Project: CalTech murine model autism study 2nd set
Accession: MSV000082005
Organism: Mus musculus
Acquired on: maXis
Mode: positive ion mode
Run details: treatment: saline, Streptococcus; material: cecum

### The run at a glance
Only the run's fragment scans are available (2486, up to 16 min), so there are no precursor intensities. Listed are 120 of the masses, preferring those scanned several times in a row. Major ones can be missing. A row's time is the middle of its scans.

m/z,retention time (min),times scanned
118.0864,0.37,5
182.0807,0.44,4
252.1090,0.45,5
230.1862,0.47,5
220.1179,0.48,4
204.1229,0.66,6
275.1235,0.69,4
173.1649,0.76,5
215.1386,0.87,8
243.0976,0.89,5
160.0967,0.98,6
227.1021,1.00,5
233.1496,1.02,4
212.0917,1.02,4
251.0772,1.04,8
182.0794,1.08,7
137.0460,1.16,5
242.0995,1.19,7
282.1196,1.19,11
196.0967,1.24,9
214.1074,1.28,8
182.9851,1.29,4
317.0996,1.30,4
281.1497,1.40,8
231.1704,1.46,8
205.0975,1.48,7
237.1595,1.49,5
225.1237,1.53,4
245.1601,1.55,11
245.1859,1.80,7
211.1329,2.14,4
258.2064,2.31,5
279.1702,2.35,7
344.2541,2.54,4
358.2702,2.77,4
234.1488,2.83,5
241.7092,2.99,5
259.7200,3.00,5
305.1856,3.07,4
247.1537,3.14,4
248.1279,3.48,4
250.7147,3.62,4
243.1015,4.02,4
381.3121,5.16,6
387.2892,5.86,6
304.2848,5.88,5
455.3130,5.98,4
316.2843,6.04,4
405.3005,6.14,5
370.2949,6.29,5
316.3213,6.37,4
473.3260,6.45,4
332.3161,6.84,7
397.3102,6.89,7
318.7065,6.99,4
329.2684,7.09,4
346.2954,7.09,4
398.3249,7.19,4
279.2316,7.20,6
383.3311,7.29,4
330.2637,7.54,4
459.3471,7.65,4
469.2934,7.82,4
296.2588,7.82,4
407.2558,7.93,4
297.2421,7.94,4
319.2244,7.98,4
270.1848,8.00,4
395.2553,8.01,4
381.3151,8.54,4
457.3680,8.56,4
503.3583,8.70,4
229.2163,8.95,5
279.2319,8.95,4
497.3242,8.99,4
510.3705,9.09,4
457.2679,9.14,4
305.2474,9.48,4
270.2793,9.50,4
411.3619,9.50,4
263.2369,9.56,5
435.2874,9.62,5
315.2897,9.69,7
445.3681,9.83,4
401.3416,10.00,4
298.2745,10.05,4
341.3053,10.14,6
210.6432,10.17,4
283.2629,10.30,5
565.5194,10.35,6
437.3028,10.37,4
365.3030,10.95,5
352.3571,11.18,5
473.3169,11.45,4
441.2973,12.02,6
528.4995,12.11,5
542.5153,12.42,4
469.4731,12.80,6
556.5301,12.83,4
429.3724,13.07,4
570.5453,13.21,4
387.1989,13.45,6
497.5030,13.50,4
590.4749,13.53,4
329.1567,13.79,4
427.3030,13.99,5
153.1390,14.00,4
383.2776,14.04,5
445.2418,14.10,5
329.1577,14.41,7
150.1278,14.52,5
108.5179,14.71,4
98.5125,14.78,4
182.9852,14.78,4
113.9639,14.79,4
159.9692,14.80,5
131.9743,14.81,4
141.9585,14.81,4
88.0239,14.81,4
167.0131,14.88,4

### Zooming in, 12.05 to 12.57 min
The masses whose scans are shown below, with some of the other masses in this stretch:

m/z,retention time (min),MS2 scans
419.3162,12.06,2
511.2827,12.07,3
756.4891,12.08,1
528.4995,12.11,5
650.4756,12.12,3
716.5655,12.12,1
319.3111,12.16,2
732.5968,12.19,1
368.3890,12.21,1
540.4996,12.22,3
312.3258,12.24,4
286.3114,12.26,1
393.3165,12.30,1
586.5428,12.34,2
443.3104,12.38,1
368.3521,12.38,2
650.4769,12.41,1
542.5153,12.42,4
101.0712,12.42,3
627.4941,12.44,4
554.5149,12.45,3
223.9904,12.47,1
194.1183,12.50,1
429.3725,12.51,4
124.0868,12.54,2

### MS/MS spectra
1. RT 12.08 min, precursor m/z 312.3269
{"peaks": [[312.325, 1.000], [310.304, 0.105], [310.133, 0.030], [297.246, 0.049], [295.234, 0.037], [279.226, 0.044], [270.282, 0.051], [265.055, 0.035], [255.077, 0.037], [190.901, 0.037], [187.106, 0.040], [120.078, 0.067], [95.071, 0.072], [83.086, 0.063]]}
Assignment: Tentative composition C20H42NO+. This scan alone may not settle the call.

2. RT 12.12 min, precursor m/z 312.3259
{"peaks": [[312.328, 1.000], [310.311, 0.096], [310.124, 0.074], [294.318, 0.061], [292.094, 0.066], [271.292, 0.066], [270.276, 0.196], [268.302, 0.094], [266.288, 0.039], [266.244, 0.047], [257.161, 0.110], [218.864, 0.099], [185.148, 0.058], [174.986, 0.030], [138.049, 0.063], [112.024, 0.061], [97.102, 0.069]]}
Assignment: Tentative composition C20H42NO+.

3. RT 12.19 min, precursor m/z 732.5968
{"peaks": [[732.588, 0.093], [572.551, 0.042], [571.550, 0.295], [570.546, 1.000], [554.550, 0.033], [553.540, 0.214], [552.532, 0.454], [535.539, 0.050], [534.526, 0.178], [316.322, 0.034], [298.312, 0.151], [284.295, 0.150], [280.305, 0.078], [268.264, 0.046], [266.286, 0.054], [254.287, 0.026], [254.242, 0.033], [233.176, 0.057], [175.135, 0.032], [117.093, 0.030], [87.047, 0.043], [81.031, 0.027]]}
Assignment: Ion C41H82NO9+, likely [M+H]+ of C41H81NO9; structure open. Estimated probability 0.95.
Assigned peaks:
  570.546 C35H72NO4+
  552.532 C35H70NO3+
  534.526 C35H68NO2+
  298.312 C19H40NO+
  284.295 C18H38NO+
  268.264 C17H34NO+
  266.286 C18H36N+
  233.176 C12H25O4+

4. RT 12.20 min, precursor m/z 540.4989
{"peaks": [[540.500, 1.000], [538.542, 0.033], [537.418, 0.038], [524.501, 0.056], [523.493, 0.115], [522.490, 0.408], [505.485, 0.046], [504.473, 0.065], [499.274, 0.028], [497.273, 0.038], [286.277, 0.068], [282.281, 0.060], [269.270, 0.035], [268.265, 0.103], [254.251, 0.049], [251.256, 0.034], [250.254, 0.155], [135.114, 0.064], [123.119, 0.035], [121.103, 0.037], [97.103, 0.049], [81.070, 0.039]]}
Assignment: Ion formula C33H66NO4+; adduct and structure open. Estimated probability 0.99.
Assigned peaks:
  540.500 C33H66NO4+ precursor
  522.490 C33H64NO3+ loss of H2O
  286.277 C17H36NO2+
  282.281 C18H36NO+
  268.265 C17H34NO+
  250.254 C17H32N+
  81.070 C6H9+

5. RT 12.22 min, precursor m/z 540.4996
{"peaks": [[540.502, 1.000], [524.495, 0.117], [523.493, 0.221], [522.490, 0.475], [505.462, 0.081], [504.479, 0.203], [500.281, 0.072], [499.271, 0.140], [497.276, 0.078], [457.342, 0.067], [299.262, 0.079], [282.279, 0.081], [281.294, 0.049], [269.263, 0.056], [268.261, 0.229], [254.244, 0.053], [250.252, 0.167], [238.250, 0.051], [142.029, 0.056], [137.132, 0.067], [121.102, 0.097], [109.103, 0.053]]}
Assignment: Ion formula C33H66NO4+; adduct and structure open. Estimated probability 0.99.
Assigned peaks:
  540.502 C33H66NO4+ precursor
  522.490 C33H64NO3+ loss of H2O
  505.462 C33H61O3+ loss of H2O + NH3
  504.479 C33H62NO2+ loss of 2 H2O
  282.279 C18H36NO+
  250.252 C17H32N+
  137.132 C10H17+
  121.102 C9H13+

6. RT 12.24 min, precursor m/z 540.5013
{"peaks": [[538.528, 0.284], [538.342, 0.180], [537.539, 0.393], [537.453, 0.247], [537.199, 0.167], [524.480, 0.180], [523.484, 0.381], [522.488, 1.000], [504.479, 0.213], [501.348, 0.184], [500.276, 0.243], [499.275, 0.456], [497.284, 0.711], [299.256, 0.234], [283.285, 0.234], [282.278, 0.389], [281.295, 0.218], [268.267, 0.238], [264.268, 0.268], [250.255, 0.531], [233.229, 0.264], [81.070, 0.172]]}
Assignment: Losses from the precursor: 2 H2O to 504.479. Formula: undetermined. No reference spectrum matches.

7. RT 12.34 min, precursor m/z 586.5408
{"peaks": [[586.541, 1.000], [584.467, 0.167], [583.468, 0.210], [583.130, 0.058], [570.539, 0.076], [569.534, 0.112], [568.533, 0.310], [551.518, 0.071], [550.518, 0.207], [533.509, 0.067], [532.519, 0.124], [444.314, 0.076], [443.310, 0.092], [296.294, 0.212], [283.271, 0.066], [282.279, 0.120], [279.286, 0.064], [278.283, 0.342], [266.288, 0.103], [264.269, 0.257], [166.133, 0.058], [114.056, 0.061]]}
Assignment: Tentatively the lipid Cer 35:0;O4 (C35H71NO5, [M+H]+).

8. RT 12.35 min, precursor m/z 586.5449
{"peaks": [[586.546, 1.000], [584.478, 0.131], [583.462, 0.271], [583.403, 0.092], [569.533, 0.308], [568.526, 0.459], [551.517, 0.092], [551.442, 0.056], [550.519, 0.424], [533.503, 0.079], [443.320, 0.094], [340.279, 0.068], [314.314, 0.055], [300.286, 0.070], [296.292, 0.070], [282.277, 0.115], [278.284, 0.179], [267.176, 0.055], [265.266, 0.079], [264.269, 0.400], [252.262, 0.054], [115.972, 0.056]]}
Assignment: Ion formula C35H72NO5+; adduct and structure open. This scan alone may not settle the call.

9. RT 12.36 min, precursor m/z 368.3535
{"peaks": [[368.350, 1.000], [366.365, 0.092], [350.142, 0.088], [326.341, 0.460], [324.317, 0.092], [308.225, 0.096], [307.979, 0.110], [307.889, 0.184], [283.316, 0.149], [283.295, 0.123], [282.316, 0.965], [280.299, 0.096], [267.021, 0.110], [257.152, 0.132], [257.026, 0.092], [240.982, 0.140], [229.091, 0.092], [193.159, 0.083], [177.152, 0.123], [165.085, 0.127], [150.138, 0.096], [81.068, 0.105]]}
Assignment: Ion formula C23H46NO2+; adduct and structure open. Estimated probability 0.90.
Assigned peaks:
  368.350 C23H46NO2+ precursor
  326.341 C21H44NO+ loss of C2H2O
  282.316 C19H40N+ loss of C4H6O2
  280.299 C19H38N+ loss of C4H8O2
  193.159 C13H21O+
  177.152 C12H19N+•

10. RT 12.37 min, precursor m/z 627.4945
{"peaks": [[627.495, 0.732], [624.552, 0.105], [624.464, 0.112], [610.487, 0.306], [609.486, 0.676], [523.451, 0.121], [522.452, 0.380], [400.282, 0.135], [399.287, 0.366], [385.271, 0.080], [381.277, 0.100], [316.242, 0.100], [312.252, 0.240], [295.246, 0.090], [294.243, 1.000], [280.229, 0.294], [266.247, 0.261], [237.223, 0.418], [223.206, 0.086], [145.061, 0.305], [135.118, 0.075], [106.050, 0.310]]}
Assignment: Ion C35H67N2O7+, likely [M+H]+ of C35H66N2O7; structure open. Estimated probability 0.94. Likely class: Carboxylic acids and derivatives.
Assigned peaks:
  627.495 C35H67N2O7+ precursor
  609.486 C35H65N2O6+ loss of H2O
  523.451 C31H59N2O4+
  522.452 C32H60NO4+
  399.287 C21H39N2O5+
  385.271 C20H37N2O5+
  381.277 C21H37N2O4+
  312.252 C18H34NO3+
  294.243 C18H32NO2+
  280.229 C17H30NO2+
  266.247 C17H32NO+
  237.223 C16H29O+
  223.206 C15H27O+
  145.061 C5H9N2O3+
  135.118 C10H15+
  106.050 C3H8NO3+
Chance of each structure for C35H66N2O7 [M+H]+:
  8% NAGlySer 14:0/16:0, CCCCCCCCCCCCCC(=O)OC(CCCCCCCC)CCCCCCC(=O)NCC(=O)NC(CO)C(=O)O
  4% CCCCCCCCCCCCCC(=O)OC(CCCCCCCCCCCCC)CC(=O)NCC(=O)NC(CO)C(=O)O (in silico)
  4% CC(C)CCCCCCCCCCC(=O)OC(CCCCCCCCCCC(C)C)CC(=O)NCC(=O)NC(CO)C(=O)O (in silico)
  84% something else

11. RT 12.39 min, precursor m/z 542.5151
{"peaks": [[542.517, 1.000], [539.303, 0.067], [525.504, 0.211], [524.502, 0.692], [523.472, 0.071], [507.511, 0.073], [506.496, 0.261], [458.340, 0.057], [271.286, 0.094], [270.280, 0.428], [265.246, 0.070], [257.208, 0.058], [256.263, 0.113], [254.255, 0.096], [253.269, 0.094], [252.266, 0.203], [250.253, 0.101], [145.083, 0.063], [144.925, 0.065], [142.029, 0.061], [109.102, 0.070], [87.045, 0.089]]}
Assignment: Ion C33H68NO4+, likely [M+H]+ of C33H67NO4; structure open. Estimated probability 0.85.
Assigned peaks:
  542.517 C33H68NO4+ precursor
  524.502 C33H66NO3+ loss of H2O
  506.496 C33H64NO2+ loss of 2 H2O
  270.280 C17H36NO+
  256.263 C16H34NO+
  250.253 C17H32N+
  109.102 C8H13+
  87.045 C4H7O2+

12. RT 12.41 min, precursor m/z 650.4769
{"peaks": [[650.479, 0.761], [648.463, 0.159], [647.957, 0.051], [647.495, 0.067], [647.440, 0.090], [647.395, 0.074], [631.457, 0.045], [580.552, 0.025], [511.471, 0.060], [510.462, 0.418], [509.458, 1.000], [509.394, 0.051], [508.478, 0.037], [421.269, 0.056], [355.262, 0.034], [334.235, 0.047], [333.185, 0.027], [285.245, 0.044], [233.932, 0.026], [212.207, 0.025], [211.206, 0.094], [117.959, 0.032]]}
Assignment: Level 3: PE 29:0 | C34H68NO8P | [M+H]+. Sum composition; the individual chains are not resolved.
Assigned peaks:
  650.479 C34H69NO8P+ precursor
  511.471 C32H63O4+
  509.458 C32H61O4+
  211.206 C14H27O+

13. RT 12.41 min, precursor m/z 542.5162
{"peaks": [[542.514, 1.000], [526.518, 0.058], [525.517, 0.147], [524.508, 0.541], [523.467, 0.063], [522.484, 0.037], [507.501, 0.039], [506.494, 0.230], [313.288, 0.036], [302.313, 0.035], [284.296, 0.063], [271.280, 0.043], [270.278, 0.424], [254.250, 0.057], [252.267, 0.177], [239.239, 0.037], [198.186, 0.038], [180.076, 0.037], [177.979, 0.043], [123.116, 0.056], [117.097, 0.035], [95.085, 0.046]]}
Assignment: Ion C33H68NO4+, likely [M+H]+ of C33H67NO4; structure open. Estimated probability 0.99. Likely class: Sphingolipids.
Assigned peaks:
  542.514 C33H68NO4+ precursor
  524.508 C33H66NO3+ loss of H2O
  506.494 C33H64NO2+ loss of 2 H2O
  284.296 C18H38NO+
  270.278 C17H36NO+
  254.250 C16H32NO+
  252.267 C17H34N+
  239.239 C16H31O+
  198.186 C12H24NO+
  95.085 C7H11+

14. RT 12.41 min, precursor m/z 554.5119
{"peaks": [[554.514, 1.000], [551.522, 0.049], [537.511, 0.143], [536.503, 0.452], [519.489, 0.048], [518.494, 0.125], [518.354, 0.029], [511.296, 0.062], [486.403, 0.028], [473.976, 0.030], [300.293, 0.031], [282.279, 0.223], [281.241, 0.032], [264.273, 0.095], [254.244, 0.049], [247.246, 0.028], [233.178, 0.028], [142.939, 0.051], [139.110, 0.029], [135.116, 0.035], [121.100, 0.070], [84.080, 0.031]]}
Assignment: Ion C34H68NO4+, likely [M+H]+ of C34H67NO4; structure open. Estimated probability 0.88.
Assigned peaks:
  554.514 C34H68NO4+ precursor
  536.503 C34H66NO3+ loss of H2O
  518.494 C34H64NO2+ loss of 2 H2O
  282.279 C18H36NO+
  135.116 C10H15+
  84.080 C5H10N+

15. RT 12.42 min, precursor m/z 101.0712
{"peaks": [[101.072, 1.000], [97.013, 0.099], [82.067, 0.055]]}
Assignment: Tentative composition C4H9N2O+.

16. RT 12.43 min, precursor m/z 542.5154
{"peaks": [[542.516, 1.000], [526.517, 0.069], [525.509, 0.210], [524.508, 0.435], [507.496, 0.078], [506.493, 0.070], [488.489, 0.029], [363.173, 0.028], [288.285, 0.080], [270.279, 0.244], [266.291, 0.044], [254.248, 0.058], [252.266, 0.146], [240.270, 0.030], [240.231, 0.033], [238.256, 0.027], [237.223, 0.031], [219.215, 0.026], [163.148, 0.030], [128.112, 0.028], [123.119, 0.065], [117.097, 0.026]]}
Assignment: Ion C33H68NO4+, likely [M+H]+ of C33H67NO4; structure open. Estimated probability 0.92.
Assigned peaks:
  542.516 C33H68NO4+ precursor
  524.508 C33H66NO3+ loss of H2O
  506.493 C33H64NO2+ loss of 2 H2O
  270.279 C17H36NO+
  254.248 C16H32NO+
  240.270 C16H34N+
  240.231 C15H30NO+
  237.223 C16H29O+
  163.148 C12H19+

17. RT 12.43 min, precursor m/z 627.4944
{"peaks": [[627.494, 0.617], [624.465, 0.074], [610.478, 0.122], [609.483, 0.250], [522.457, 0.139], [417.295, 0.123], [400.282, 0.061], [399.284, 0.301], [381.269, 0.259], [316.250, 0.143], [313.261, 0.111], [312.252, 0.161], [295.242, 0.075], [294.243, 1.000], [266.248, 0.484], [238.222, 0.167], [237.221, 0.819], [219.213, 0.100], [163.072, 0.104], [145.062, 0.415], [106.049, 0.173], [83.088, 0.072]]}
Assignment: Ion C35H67N2O7+, likely [M+H]+ of C35H66N2O7; structure open. Estimated probability 0.95.
Assigned peaks:
  627.494 C35H67N2O7+ precursor
  609.483 C35H65N2O6+ loss of H2O
  417.295 C21H41N2O6+
  399.284 C21H39N2O5+
  316.250 C17H34NO4+
  312.252 C18H34NO3+
  295.242 C22H31+
  294.243 C18H32NO2+
  266.248 C17H32NO+
  237.221 C16H29O+
  163.072 C5H11N2O4+
  145.062 C5H9N2O3+
  106.049 C3H8NO3+
Chance of each structure for C35H66N2O7 [M+H]+:
  8% NAGlySer 14:0/16:0, CCCCCCCCCCCCCC(=O)OC(CCCCCCCC)CCCCCCC(=O)NCC(=O)NC(CO)C(=O)O
  4% CCCCCCCCCCCCCC(=O)OC(CCCCCCCCCCCCC)CC(=O)NCC(=O)NC(CO)C(=O)O (in silico)
  4% CC(C)CCCCCCCCCCC(=O)OC(CCCCCCCCCCC(C)C)CC(=O)NCC(=O)NC(CO)C(=O)O (in silico)
  84% something else

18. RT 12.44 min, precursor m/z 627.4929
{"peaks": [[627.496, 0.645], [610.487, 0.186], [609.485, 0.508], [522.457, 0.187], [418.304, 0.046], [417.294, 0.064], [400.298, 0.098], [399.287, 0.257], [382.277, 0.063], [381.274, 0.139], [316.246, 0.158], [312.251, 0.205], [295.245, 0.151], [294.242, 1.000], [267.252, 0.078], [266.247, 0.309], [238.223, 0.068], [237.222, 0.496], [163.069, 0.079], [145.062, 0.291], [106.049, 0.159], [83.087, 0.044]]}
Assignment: Ion C35H67N2O7+, likely [M+H]+ of C35H66N2O7; structure open. Estimated probability 0.96.
Assigned peaks:
  627.496 C35H67N2O7+ precursor
  609.485 C35H65N2O6+ loss of H2O
  417.294 C21H41N2O6+
  399.287 C21H39N2O5+
  381.274 C21H37N2O4+
  316.246 C17H34NO4+
  312.251 C18H34NO3+
  294.242 C18H32NO2+
  266.247 C17H32NO+
  237.222 C16H29O+
  145.062 C5H9N2O3+
  106.049 C3H8NO3+
  83.087 C6H11+
Chance of each structure for C35H66N2O7 [M+H]+:
  8% NAGlySer 14:0/16:0, CCCCCCCCCCCCCC(=O)OC(CCCCCCCC)CCCCCCC(=O)NCC(=O)NC(CO)C(=O)O
  4% CCCCCCCCCCCCCC(=O)OC(CCCCCCCCCCCCC)CC(=O)NCC(=O)NC(CO)C(=O)O (in silico)
  4% CC(C)CCCCCCCCCCC(=O)OC(CCCCCCCCCCC(C)C)CC(=O)NCC(=O)NC(CO)C(=O)O (in silico)
  84% something else

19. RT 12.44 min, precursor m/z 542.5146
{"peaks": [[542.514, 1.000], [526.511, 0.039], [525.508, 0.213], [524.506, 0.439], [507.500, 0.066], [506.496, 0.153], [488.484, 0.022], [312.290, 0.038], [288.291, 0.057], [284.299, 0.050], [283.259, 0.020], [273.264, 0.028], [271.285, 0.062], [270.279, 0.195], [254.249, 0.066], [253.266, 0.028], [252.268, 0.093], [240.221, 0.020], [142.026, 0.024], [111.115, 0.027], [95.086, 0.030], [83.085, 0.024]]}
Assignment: Ion C33H68NO4+, likely [M+H]+ of C33H67NO4; structure open. Estimated probability 0.95.
Assigned peaks:
  542.514 C33H68NO4+ precursor
  524.506 C33H66NO3+ loss of H2O
  506.496 C33H64NO2+ loss of 2 H2O
  488.484 C33H62NO+ loss of 3 H2O
  312.290 C19H38NO2+
  288.291 C17H38NO2+
  270.279 C17H36NO+
  254.249 C16H32NO+
  252.268 C17H34N+
  95.086 C7H11+
  83.085 C6H11+

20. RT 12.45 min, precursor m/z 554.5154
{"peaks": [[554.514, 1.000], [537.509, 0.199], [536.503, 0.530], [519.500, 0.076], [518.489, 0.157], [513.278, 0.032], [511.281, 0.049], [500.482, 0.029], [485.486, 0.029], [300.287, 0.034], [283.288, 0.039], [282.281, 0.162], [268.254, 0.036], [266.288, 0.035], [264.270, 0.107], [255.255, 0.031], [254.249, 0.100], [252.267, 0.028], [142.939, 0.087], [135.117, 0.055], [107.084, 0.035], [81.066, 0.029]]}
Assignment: Ion C34H68NO4+, likely [M+H]+ of C34H67NO4; structure open. Estimated probability 0.84.
Assigned peaks:
  554.514 C34H68NO4+ precursor
  536.503 C34H66NO3+ loss of H2O
  500.482 C34H62NO+ loss of 3 H2O
  282.281 C18H36NO+
  264.270 C18H34N+
  254.249 C16H32NO+
  135.117 C10H15+

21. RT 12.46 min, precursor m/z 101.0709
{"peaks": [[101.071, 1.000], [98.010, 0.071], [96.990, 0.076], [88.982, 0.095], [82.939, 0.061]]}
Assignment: Ion C4H9N2O+, likely [M+H]+ of C4H8N2O; structure open.

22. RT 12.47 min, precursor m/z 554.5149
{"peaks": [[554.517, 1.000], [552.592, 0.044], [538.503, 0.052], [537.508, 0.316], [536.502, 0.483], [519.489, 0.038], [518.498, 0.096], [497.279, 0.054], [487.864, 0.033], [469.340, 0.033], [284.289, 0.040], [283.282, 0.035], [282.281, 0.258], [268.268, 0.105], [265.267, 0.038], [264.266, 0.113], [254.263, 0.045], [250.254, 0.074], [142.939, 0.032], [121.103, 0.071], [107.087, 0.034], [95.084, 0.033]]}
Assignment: Ion C34H68NO4+, likely [M+H]+ of C34H67NO4; structure open. This scan alone may not settle the call. Estimated probability 0.78.
Assigned peaks:
  554.517 C34H68NO4+ precursor
  536.502 C34H66NO3+ loss of H2O
  282.281 C18H36NO+
  250.254 C17H32N+

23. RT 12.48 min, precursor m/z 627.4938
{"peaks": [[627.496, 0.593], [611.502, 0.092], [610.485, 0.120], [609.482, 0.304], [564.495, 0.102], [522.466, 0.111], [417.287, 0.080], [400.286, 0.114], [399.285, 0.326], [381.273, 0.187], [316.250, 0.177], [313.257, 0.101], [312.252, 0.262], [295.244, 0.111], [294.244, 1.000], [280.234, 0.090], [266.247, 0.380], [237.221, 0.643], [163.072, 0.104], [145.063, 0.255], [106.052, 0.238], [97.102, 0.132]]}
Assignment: Ion C35H67N2O7+, likely [M+H]+ of C35H66N2O7; structure open. Estimated probability 0.95.
Assigned peaks:
  627.496 C35H67N2O7+ precursor
  609.482 C35H65N2O6+ loss of H2O
  417.287 C22H41O7+
  399.285 C21H39N2O5+
  316.250 C17H34NO4+
  312.252 C18H34NO3+
  294.244 C18H32NO2+
  266.247 C17H32NO+
  237.221 C16H29O+
  163.072 C5H11N2O4+
  106.052 C6H6N2+•
  97.102 C7H13+
Chance of each structure for C35H66N2O7 [M+H]+:
  16% NAGlySer 14:0/16:0, CCCCCCCCCCCCCC(=O)OC(CCCCCCCC)CCCCCCC(=O)NCC(=O)NC(CO)C(=O)O
  9% CCCCCCCCCCCCCC(=O)OC(CCCCCCCCCCCCC)CC(=O)NCC(=O)NC(CO)C(=O)O (in silico)
  6% CC(C)CCCCCCCCCCC(=O)OC(CCCCCCCCCCC(C)C)CC(=O)NCC(=O)NC(CO)C(=O)O (in silico)
  69% something else

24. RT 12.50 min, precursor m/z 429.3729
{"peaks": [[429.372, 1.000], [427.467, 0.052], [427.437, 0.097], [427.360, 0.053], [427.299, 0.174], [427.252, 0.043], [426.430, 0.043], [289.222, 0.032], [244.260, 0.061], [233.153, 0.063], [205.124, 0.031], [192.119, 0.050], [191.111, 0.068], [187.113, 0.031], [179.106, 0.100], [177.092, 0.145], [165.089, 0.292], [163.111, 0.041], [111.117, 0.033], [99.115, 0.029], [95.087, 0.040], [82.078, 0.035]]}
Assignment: Tentative composition C29H49O2+.

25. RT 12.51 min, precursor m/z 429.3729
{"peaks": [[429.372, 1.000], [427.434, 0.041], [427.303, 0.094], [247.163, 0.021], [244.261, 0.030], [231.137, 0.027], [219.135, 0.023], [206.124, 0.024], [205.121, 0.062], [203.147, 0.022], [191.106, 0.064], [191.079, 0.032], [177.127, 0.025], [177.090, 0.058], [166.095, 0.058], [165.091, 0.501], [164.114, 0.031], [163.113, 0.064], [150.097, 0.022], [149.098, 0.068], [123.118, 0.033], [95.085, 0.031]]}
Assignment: Ion formula C29H49O2+; adduct and structure open. Estimated probability 0.99.
Assigned peaks:
  429.372 C29H49O2+ precursor
  231.137 C15H19O2+
  205.121 C13H17O2+
  191.106 C12H15O2+
  177.127 C12H17O+
  177.090 C11H13O2+
  165.091 C10H13O2+
  123.118 C9H15+
  95.085 C7H11+

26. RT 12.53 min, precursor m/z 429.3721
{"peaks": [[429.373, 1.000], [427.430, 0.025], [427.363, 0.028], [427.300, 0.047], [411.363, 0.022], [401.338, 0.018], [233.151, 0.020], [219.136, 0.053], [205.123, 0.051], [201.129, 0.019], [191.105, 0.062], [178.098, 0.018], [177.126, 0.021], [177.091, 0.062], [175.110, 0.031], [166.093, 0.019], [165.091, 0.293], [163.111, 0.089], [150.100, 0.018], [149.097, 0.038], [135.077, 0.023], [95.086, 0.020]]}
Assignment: Ion formula C29H49O2+; adduct and structure open. This scan alone may not settle the call. Estimated probability 0.97.
Assigned peaks:
  429.373 C29H49O2+ precursor
  411.363 C29H47O+ loss of H2O
  205.123 C13H17O2+
  177.091 C11H13O2+
  165.091 C10H13O2+
  163.111 C11H15O+
  149.097 C10H13O+
  95.086 C7H11+

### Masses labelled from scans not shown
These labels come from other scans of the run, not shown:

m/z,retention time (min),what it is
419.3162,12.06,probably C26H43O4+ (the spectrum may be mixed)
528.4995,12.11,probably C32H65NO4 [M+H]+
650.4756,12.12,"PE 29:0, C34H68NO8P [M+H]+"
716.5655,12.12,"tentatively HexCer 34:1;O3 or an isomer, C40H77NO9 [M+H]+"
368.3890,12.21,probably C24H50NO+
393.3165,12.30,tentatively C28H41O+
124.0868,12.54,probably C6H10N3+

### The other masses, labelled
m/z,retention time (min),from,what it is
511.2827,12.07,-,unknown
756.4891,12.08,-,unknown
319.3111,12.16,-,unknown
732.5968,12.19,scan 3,probably C41H81NO9 [M+H]+
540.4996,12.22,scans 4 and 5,C33H66NO4+
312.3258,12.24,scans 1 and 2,tentatively C20H42NO+
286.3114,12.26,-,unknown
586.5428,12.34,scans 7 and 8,"tentatively Cer 35:0;O4, C35H71NO5 [M+H]+"
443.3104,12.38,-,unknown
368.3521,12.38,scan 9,C23H46NO2+
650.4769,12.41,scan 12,"PE 29:0, C34H68NO8P [M+H]+"
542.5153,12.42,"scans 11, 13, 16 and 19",probably C33H67NO4 [M+H]+
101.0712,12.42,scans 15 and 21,probably C4H8N2O [M+H]+
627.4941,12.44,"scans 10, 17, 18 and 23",probably C35H66N2O7 [M+H]+
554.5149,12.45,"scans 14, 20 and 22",probably C34H67NO4 [M+H]+
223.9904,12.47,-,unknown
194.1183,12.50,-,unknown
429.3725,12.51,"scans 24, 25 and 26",tentatively C29H49O2+